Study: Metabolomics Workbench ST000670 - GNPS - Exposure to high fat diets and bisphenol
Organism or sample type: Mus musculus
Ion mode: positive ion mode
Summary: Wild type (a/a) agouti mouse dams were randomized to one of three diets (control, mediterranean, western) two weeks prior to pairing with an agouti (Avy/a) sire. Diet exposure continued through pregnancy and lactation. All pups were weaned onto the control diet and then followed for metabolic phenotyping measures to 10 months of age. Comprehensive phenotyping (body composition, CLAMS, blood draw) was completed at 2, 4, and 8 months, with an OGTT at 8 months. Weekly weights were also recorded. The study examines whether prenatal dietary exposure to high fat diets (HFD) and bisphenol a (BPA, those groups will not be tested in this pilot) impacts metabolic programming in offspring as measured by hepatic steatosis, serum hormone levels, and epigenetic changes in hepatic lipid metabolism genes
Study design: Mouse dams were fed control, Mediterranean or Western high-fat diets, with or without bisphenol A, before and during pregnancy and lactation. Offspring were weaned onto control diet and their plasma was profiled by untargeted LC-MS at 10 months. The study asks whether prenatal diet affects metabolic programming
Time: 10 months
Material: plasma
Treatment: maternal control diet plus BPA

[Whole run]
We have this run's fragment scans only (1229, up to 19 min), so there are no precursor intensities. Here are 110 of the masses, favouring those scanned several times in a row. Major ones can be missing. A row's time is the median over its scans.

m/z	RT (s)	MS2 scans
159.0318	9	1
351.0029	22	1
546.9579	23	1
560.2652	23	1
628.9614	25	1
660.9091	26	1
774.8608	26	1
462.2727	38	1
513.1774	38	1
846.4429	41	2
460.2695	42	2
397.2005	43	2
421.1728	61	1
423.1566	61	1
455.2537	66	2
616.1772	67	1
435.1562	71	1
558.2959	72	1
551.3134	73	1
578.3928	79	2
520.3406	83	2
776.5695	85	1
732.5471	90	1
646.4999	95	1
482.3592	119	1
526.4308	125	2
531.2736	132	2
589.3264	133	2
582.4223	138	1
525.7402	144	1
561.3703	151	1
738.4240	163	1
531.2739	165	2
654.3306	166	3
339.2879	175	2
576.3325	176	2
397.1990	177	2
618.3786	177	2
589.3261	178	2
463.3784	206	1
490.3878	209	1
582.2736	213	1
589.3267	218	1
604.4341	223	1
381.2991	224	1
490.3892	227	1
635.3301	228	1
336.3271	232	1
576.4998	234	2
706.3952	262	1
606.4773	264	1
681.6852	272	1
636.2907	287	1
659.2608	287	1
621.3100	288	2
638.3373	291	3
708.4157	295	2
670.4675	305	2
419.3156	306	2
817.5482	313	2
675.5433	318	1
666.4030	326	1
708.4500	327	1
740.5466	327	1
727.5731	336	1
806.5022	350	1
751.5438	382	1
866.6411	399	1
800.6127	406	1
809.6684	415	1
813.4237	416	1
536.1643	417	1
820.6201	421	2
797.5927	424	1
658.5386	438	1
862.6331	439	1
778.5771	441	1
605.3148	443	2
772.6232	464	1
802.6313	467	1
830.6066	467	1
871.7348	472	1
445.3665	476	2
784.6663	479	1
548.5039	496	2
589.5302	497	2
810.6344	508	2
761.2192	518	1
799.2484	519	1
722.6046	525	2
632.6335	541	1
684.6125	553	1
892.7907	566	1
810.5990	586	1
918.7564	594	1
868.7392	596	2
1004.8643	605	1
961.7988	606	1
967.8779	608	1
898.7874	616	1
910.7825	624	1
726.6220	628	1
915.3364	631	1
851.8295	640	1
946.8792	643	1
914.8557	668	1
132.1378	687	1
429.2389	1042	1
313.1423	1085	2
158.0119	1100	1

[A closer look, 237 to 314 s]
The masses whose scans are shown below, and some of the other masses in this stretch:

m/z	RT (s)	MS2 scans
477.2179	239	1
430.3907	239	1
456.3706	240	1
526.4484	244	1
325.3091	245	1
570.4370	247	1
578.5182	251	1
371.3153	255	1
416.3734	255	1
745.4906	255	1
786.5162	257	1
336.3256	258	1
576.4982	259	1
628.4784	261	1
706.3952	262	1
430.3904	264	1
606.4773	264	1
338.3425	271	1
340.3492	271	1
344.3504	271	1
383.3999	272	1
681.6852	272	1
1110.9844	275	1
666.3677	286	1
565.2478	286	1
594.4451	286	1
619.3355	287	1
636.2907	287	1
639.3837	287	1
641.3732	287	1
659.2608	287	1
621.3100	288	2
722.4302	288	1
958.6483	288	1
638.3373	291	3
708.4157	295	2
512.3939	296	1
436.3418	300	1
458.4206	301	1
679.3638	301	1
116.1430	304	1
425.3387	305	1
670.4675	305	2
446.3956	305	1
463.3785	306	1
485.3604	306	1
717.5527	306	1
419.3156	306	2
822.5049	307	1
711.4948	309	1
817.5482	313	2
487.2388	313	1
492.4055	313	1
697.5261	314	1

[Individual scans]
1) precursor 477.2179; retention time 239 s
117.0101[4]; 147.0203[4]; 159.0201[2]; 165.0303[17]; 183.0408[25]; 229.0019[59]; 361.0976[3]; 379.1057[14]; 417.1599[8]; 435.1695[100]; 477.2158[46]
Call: Best ion formula, uncertain: C22H39O7P2+. Likely class: Benzene and substituted derivatives.
Assigned peaks:
- 477.2158: precursor
- 435.1695: C19H33O7P2+ loss of C3H6
- 417.1599: C19H31O6P2+ loss of C3H8O
- 379.1057: C15H25O7P2+ loss of C7H14
- 229.0019: C5H11O6P2+
- 165.0303: C5H10O4P+
- 147.0203: C5H8O3P+

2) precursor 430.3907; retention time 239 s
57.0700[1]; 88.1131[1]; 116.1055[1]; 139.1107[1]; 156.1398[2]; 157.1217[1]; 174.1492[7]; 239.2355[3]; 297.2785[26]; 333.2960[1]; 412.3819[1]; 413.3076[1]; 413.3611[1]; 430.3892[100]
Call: Ion formula C25H52NO4+; adduct and structure open. Likely class: Fatty Acyls. Possibly formed in the source.
Assigned peaks:
- 430.3892: precursor
- 413.3611: C25H49O4+ loss of NH3
- 297.2785: C19H37O2+ loss of C6H15NO2
- 239.2355: C16H31O+ loss of C9H21NO3
- 174.1492: C9H20NO2+

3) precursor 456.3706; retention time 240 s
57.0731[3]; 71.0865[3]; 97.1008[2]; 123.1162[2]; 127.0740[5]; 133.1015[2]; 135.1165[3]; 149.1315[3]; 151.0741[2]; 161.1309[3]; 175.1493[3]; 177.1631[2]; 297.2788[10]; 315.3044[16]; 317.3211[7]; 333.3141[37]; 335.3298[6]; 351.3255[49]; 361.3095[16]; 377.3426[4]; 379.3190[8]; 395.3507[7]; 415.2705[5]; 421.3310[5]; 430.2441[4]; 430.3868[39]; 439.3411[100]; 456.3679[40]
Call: C26H50NO5+; most likely C26H46O5 as [M+NH4]+. No structure assigned.
Assigned peaks:
- 456.3679: precursor
- 439.3411: C26H47O5+ loss of NH3
- 421.3310: C26H45O4+ loss of H2O + NH3
- 395.3507: C25H47O3+ loss of CH3NO2
- 379.3190: C24H43O3+ loss of C2H7NO2
- 361.3095: C24H41O2+
- 351.3255: C23H43O2+ loss of C3H7NO3
- 335.3298: C23H43O+ loss of C3H7NO4
- 333.3141: C23H41O+ loss of C3H9NO4
- 317.3211: C23H41+ loss of C3H9NO5
- 315.3044: C23H39+
- 297.2788: C19H37O2+ loss of C7H13NO3
Ranked candidates for C26H46O5 [M+NH4]+:
- CCCCCCCCCCCCCCCCCC=C1CC(CO)(COC(C)=O)OC1=O (0.46)
- other (0.54)

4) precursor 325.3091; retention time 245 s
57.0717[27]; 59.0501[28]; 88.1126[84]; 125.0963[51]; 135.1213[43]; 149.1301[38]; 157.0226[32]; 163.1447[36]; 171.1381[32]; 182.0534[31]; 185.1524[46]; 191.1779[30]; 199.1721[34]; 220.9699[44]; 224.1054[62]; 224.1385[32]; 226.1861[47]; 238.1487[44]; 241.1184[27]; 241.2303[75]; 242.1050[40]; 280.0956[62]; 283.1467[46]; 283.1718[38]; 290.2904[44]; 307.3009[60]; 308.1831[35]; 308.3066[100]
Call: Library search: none. Formula: undetermined. Small ions: 125.0963 C8H13O+, 88.1126 C5H14N+, 59.0501 C3H7O+.

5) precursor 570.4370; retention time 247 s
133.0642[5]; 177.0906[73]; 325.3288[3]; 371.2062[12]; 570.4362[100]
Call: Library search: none. Ranked ion formulas (unconfirmed): C32H60NO7+, score 0.56. Assuming C32H60NO7+: peaks explained: 371.2062 C19H31O7+, 177.0906 C11H13O2+, 133.0642 C9H9O+.

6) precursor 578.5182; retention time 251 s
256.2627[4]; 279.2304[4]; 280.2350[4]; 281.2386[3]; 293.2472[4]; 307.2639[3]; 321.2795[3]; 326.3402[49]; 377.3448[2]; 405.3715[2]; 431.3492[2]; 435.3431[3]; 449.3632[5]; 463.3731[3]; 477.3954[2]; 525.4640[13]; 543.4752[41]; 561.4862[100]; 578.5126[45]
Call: Best ion formula, uncertain: C36H68NO4+. Likely class: Fatty Acyls.
Assigned peaks:
- 578.5126: precursor
- 561.4862: C36H65O4+ loss of NH3
- 543.4752: C36H63O3+ loss of H2O + NH3
- 525.4640: C36H61O2+ loss of 2 H2O + NH3
- 449.3632: C28H49O4+ loss of C8H19N
- 326.3402: C21H44NO+
- 279.2304: C18H31O2+
- 256.2627: C16H34NO+

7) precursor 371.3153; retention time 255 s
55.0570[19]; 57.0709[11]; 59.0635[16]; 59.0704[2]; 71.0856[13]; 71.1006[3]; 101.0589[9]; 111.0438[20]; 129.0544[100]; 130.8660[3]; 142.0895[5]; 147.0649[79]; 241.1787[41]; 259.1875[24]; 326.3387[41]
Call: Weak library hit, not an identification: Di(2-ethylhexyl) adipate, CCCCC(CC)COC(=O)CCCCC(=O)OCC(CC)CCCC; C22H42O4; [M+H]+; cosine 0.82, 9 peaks. Ranked ion formulas (unconfirmed): C22H43O4+, score 0.80. Top candidate: [M+H]+ of C22H42O4. Assuming C22H43O4+: fragment formulas: 241.1787 C14H25O3+, 147.0649 C6H11O4+, 129.0544 C6H9O3+, 111.0438 C6H7O2+, 101.0589 C5H9O2+, 71.0856 C5H11+.

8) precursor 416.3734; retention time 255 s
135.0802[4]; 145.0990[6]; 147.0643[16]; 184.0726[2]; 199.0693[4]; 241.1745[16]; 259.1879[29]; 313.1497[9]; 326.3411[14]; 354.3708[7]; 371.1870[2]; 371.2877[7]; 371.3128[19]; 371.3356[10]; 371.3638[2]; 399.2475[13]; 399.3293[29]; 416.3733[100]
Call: Best ion formula, uncertain: C24H50NO4+. This scan alone may not settle the call.

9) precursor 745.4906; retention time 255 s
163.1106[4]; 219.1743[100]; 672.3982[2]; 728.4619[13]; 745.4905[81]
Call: Tentatively CC(C)(C)c1cc(Cn2c(=O)n(Cc3cc(C(C)(C)C)c(O)c(C(C)(C)C)c3)c(=O)n(Cc3cc(C(C)(C)C)c(O)c(C(C)(C)C)c3)c2=O)ccc1O (C44H61N3O6, [M+NH4]+). Likely class: Benzene and substituted derivatives.
Assigned peaks:
- 745.4905: precursor
- 728.4619: C44H62N3O6+ loss of NH3
- 219.1743: C15H23O+
Ranked candidates for C44H61N3O6 [M+NH4]+:
- CC(C)(C)c1cc(Cn2c(=O)n(Cc3cc(C(C)(C)C)c(O)c(C(C)(C)C)c3)c(=O)n(Cc3cc(C(C)(C)C)c(O)c(C(C)(C)C)c3)c2=O)ccc1O (0.67)
- other (0.33)

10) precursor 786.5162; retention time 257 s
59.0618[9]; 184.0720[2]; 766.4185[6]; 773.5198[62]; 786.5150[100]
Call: Best ion formula, uncertain: C46H68N5O6+. This ion alone may not settle the call.

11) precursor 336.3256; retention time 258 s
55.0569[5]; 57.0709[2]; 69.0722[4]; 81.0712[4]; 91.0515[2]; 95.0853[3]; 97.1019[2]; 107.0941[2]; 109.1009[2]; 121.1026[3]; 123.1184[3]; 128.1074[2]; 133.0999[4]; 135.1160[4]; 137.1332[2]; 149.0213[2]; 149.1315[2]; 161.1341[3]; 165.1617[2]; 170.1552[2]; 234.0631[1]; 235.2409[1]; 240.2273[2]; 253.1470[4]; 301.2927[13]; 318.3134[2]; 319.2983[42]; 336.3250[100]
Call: Best ion formula, uncertain: C22H42NO+.
Assigned peaks:
- 336.3250: precursor
- 319.2983: C22H39O+ loss of NH3
- 318.3134: C22H40N+ loss of H2O
- 135.1160: C10H15+
- 128.1074: C7H14NO+
- 109.1009: C8H13+
- 97.1019: C7H13+
- 95.0853: C7H11+

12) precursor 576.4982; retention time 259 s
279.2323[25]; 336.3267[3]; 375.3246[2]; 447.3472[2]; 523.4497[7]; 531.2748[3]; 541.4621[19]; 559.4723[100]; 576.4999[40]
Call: C36H66NO4+; most likely C36H62O4 as [M+NH4]+. No structure assigned.
Assigned peaks:
- 576.4999: precursor
- 559.4723: C36H63O4+ loss of NH3
- 541.4621: C36H61O3+ loss of H2O + NH3
- 523.4497: C36H59O2+ loss of 2 H2O + NH3
- 279.2323: C18H31O2+

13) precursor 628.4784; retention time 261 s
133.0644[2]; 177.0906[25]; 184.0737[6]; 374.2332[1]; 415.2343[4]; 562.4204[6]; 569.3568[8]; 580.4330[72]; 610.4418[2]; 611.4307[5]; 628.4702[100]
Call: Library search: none. Ranked ion formulas (unconfirmed): C35H66NO8+, score 0.44.

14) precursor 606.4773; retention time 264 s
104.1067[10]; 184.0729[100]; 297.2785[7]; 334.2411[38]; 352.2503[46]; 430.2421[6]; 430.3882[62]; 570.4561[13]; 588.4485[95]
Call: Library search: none. Formula: undetermined. Neutral losses: 2 H2O to 570.4561. Small ions: 104.1067 C5H14NO+.

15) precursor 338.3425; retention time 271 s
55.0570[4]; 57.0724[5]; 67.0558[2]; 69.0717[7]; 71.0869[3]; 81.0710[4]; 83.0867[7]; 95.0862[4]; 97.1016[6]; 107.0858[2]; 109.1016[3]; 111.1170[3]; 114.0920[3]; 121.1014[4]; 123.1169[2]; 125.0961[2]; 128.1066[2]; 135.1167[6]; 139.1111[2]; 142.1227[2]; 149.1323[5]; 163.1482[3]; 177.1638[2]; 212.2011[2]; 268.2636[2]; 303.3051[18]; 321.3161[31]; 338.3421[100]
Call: Ion formula C22H44NO+; adduct and structure open. Likely class: Fatty Acyls.
Assigned peaks:
- 338.3421: precursor
- 321.3161: C22H41O+ loss of NH3
- 303.3051: C22H39+ loss of H2O + NH3
- 268.2636: C17H34NO+ loss of C5H10
- 212.2011: C13H26NO+ loss of C9H18
- 177.1638: C13H21+
- 163.1482: C12H19+
- 149.1323: C11H17+
- 142.1227: C8H16NO+ loss of C14H28
- 139.1111: C9H15O+ loss of C13H29N
- 135.1167: C10H15+
- 128.1066: C7H14NO+
- 125.0961: C8H13O+
- 123.1169: C9H15+
- 121.1014: C9H13+
- 114.0920: C6H12NO+
- 111.1170: C8H15+
- 109.1016: C8H13+
- 107.0858: C8H11+
- 97.1016: C7H13+
- 95.0862: C7H11+

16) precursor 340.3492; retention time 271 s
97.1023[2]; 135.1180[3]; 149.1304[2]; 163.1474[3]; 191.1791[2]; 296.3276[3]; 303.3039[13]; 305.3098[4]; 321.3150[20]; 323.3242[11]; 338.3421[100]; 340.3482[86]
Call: Best ion formula, uncertain: C22H44NO+. The selected precursor is its M+2 isotope peak.

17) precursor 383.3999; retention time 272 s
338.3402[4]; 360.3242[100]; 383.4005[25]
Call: Ion formula C24H51N2O+; adduct and structure open. This scan alone may not settle the call. Some main peaks are unassigned, so the spectrum may be mixed.

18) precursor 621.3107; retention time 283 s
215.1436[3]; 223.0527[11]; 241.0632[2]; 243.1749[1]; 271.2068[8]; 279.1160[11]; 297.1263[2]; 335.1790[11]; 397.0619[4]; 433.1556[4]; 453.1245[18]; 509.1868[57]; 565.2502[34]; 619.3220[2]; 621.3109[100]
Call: C33H51O7P2+; most likely C33H50O7P2 as [M+H]+. No structure assigned. Likely class: Benzene and substituted derivatives.
Assigned peaks:
- 621.3109: precursor
- 565.2502: C29H43O7P2+ loss of C4H8
- 509.1868: C25H35O7P2+ loss of C8H16
- 453.1245: C21H27O7P2+ loss of C12H24
- 433.1556: C19H31O7P2+ loss of C14H20
- 397.0619: C17H19O7P2+
- 271.2068: C19H27O+
- 223.0527: C11H12O3P+
- 215.1436: C15H19O+

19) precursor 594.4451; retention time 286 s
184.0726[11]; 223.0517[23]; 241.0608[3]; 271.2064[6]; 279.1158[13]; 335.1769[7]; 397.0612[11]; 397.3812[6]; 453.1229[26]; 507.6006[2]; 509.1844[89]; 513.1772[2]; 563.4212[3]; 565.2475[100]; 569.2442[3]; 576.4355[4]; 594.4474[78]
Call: Best ion formula, uncertain: C31H65NO7P+. Some main peaks are unassigned, so the spectrum may be mixed.

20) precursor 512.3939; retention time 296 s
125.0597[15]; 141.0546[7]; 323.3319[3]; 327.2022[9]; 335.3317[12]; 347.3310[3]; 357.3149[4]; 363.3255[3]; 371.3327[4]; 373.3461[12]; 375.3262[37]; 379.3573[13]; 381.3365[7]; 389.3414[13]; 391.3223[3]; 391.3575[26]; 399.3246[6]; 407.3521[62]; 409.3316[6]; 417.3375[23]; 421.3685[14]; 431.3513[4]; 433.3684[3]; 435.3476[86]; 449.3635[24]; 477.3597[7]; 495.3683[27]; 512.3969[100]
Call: C29H54NO6+; most likely C29H50O6 as [M+NH4]+. No structure assigned.
Assigned peaks:
- 512.3969: precursor
- 495.3683: C29H51O6+ loss of NH3
- 477.3597: C29H49O5+ loss of H2O + NH3
- 449.3635: C28H49O4+ loss of CH5NO2
- 435.3476: C27H47O4+ loss of C2H7NO2
- 431.3513: C28H47O3+
- 421.3685: C27H49O3+ loss of C2H5NO3
- 417.3375: C27H45O3+
- 409.3316: C25H45O4+ loss of C4H9NO2
- 407.3521: C26H47O3+ loss of C3H7NO3
- 399.3246: C27H43O2+
- 391.3575: C26H47O2+ loss of C3H7NO4
- 389.3414: C26H45O2+ loss of C3H9NO4
- 381.3365: C24H45O3+ loss of C5H9NO3
- 379.3573: C25H47O2+ loss of C4H7NO4
- 375.3262: C25H43O2+ loss of C4H11NO4
- 373.3461: C26H45O+ loss of C3H9NO5
- 371.3327: C26H43O+
- 335.3317: C23H43O+ loss of C6H11NO5
- 327.2022: C17H29NO5+•
- 141.0546: C7H9O3+
- 125.0597: C7H9O2+

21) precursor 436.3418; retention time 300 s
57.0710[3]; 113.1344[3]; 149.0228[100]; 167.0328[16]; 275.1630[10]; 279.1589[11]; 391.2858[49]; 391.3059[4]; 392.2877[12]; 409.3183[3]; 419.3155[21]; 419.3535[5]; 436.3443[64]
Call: C26H46NO4+; most likely C26H42O4 as [M+NH4]+. No structure assigned. Likely class: Benzene and substituted derivatives.
Assigned peaks:
- 436.3443: precursor
- 419.3155: C26H43O4+ loss of NH3
- 391.2858: C24H39O4+ loss of C2H7N
- 279.1589: C16H23O4+ loss of C10H23N
- 167.0328: C8H7O4+
- 149.0228: C8H5O3+

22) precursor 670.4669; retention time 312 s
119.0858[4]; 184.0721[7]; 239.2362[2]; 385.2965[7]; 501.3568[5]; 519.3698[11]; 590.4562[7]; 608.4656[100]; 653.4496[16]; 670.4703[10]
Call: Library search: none. Ranked ion formulas (unconfirmed): C40H64NO7+, score 0.49.

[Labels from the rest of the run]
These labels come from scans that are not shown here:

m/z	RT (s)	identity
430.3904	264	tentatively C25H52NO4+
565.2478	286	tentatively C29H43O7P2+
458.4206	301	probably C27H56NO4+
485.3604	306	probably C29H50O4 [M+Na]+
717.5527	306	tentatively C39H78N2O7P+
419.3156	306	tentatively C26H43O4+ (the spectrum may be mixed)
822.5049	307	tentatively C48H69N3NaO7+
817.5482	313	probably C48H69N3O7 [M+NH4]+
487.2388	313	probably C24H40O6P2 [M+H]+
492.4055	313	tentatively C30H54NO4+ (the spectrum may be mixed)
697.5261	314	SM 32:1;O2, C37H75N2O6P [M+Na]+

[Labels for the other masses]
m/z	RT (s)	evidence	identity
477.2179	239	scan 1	tentatively C22H39O7P2+
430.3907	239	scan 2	C25H52NO4+
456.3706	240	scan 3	probably C26H46O5 [M+NH4]+
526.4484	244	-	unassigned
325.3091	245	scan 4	unassigned
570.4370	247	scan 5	unassigned
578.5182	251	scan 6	tentatively C36H68NO4+
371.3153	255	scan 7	unassigned
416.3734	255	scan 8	tentatively C24H50NO4+
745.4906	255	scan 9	tentatively CC(C)(C)c1cc(Cn2c(=O)n(Cc3cc(C(C)(C)C)c(O)c(C(C)(C)C)c3)c(=O)n(Cc3cc(C(C)(C)C)c(O)c(C(C)(C)C)c3)c2=O)ccc1O, C44H61N3O6 [M+NH4]+, usually a lab contaminant
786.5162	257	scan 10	tentatively C46H68N5O6+
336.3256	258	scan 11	tentatively C22H42NO+
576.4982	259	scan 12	probably C36H62O4 [M+NH4]+
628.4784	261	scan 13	unassigned
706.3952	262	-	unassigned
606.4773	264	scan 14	unassigned
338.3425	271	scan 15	C22H44NO+
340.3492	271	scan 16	perhaps an isotope peak of C22H44NO+
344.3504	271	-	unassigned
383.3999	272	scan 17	probably C24H51N2O+ (the spectrum may be mixed)
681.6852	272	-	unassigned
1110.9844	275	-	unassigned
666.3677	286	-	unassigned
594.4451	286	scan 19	tentatively C31H65NO7P+ (the spectrum may be mixed)
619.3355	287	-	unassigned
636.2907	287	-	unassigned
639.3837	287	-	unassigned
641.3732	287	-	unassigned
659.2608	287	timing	probably [M+K]+ of the molecule that gives 621.3100 (C33H50O7P2)
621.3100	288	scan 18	probably C33H50O7P2 [M+H]+
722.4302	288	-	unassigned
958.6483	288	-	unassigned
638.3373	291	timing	probably [M+NH4]+ of the molecule that gives 621.3100 (C33H50O7P2)
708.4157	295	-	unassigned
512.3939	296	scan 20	probably C29H50O6 [M+NH4]+
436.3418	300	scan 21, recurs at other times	probably C26H42O4 [M+NH4]+ (perhaps background, or a peak's tail)
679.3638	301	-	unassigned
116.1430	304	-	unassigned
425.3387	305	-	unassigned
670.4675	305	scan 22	unassigned
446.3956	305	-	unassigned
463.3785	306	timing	probably [M+H]+ of the molecule that gives 485.3604 (C29H50O4)
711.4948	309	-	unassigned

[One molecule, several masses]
- At 288 s, 3 masses probably come from one molecule, C33H50O7P2: 621.3100 [M+H]+, 638.3373 [M+NH4]+ and 659.2608 [M+K]+.
- At 306 s, 2 masses probably come from one molecule, C29H50O4: 485.3604 [M+Na]+ and 463.3785 [M+H]+.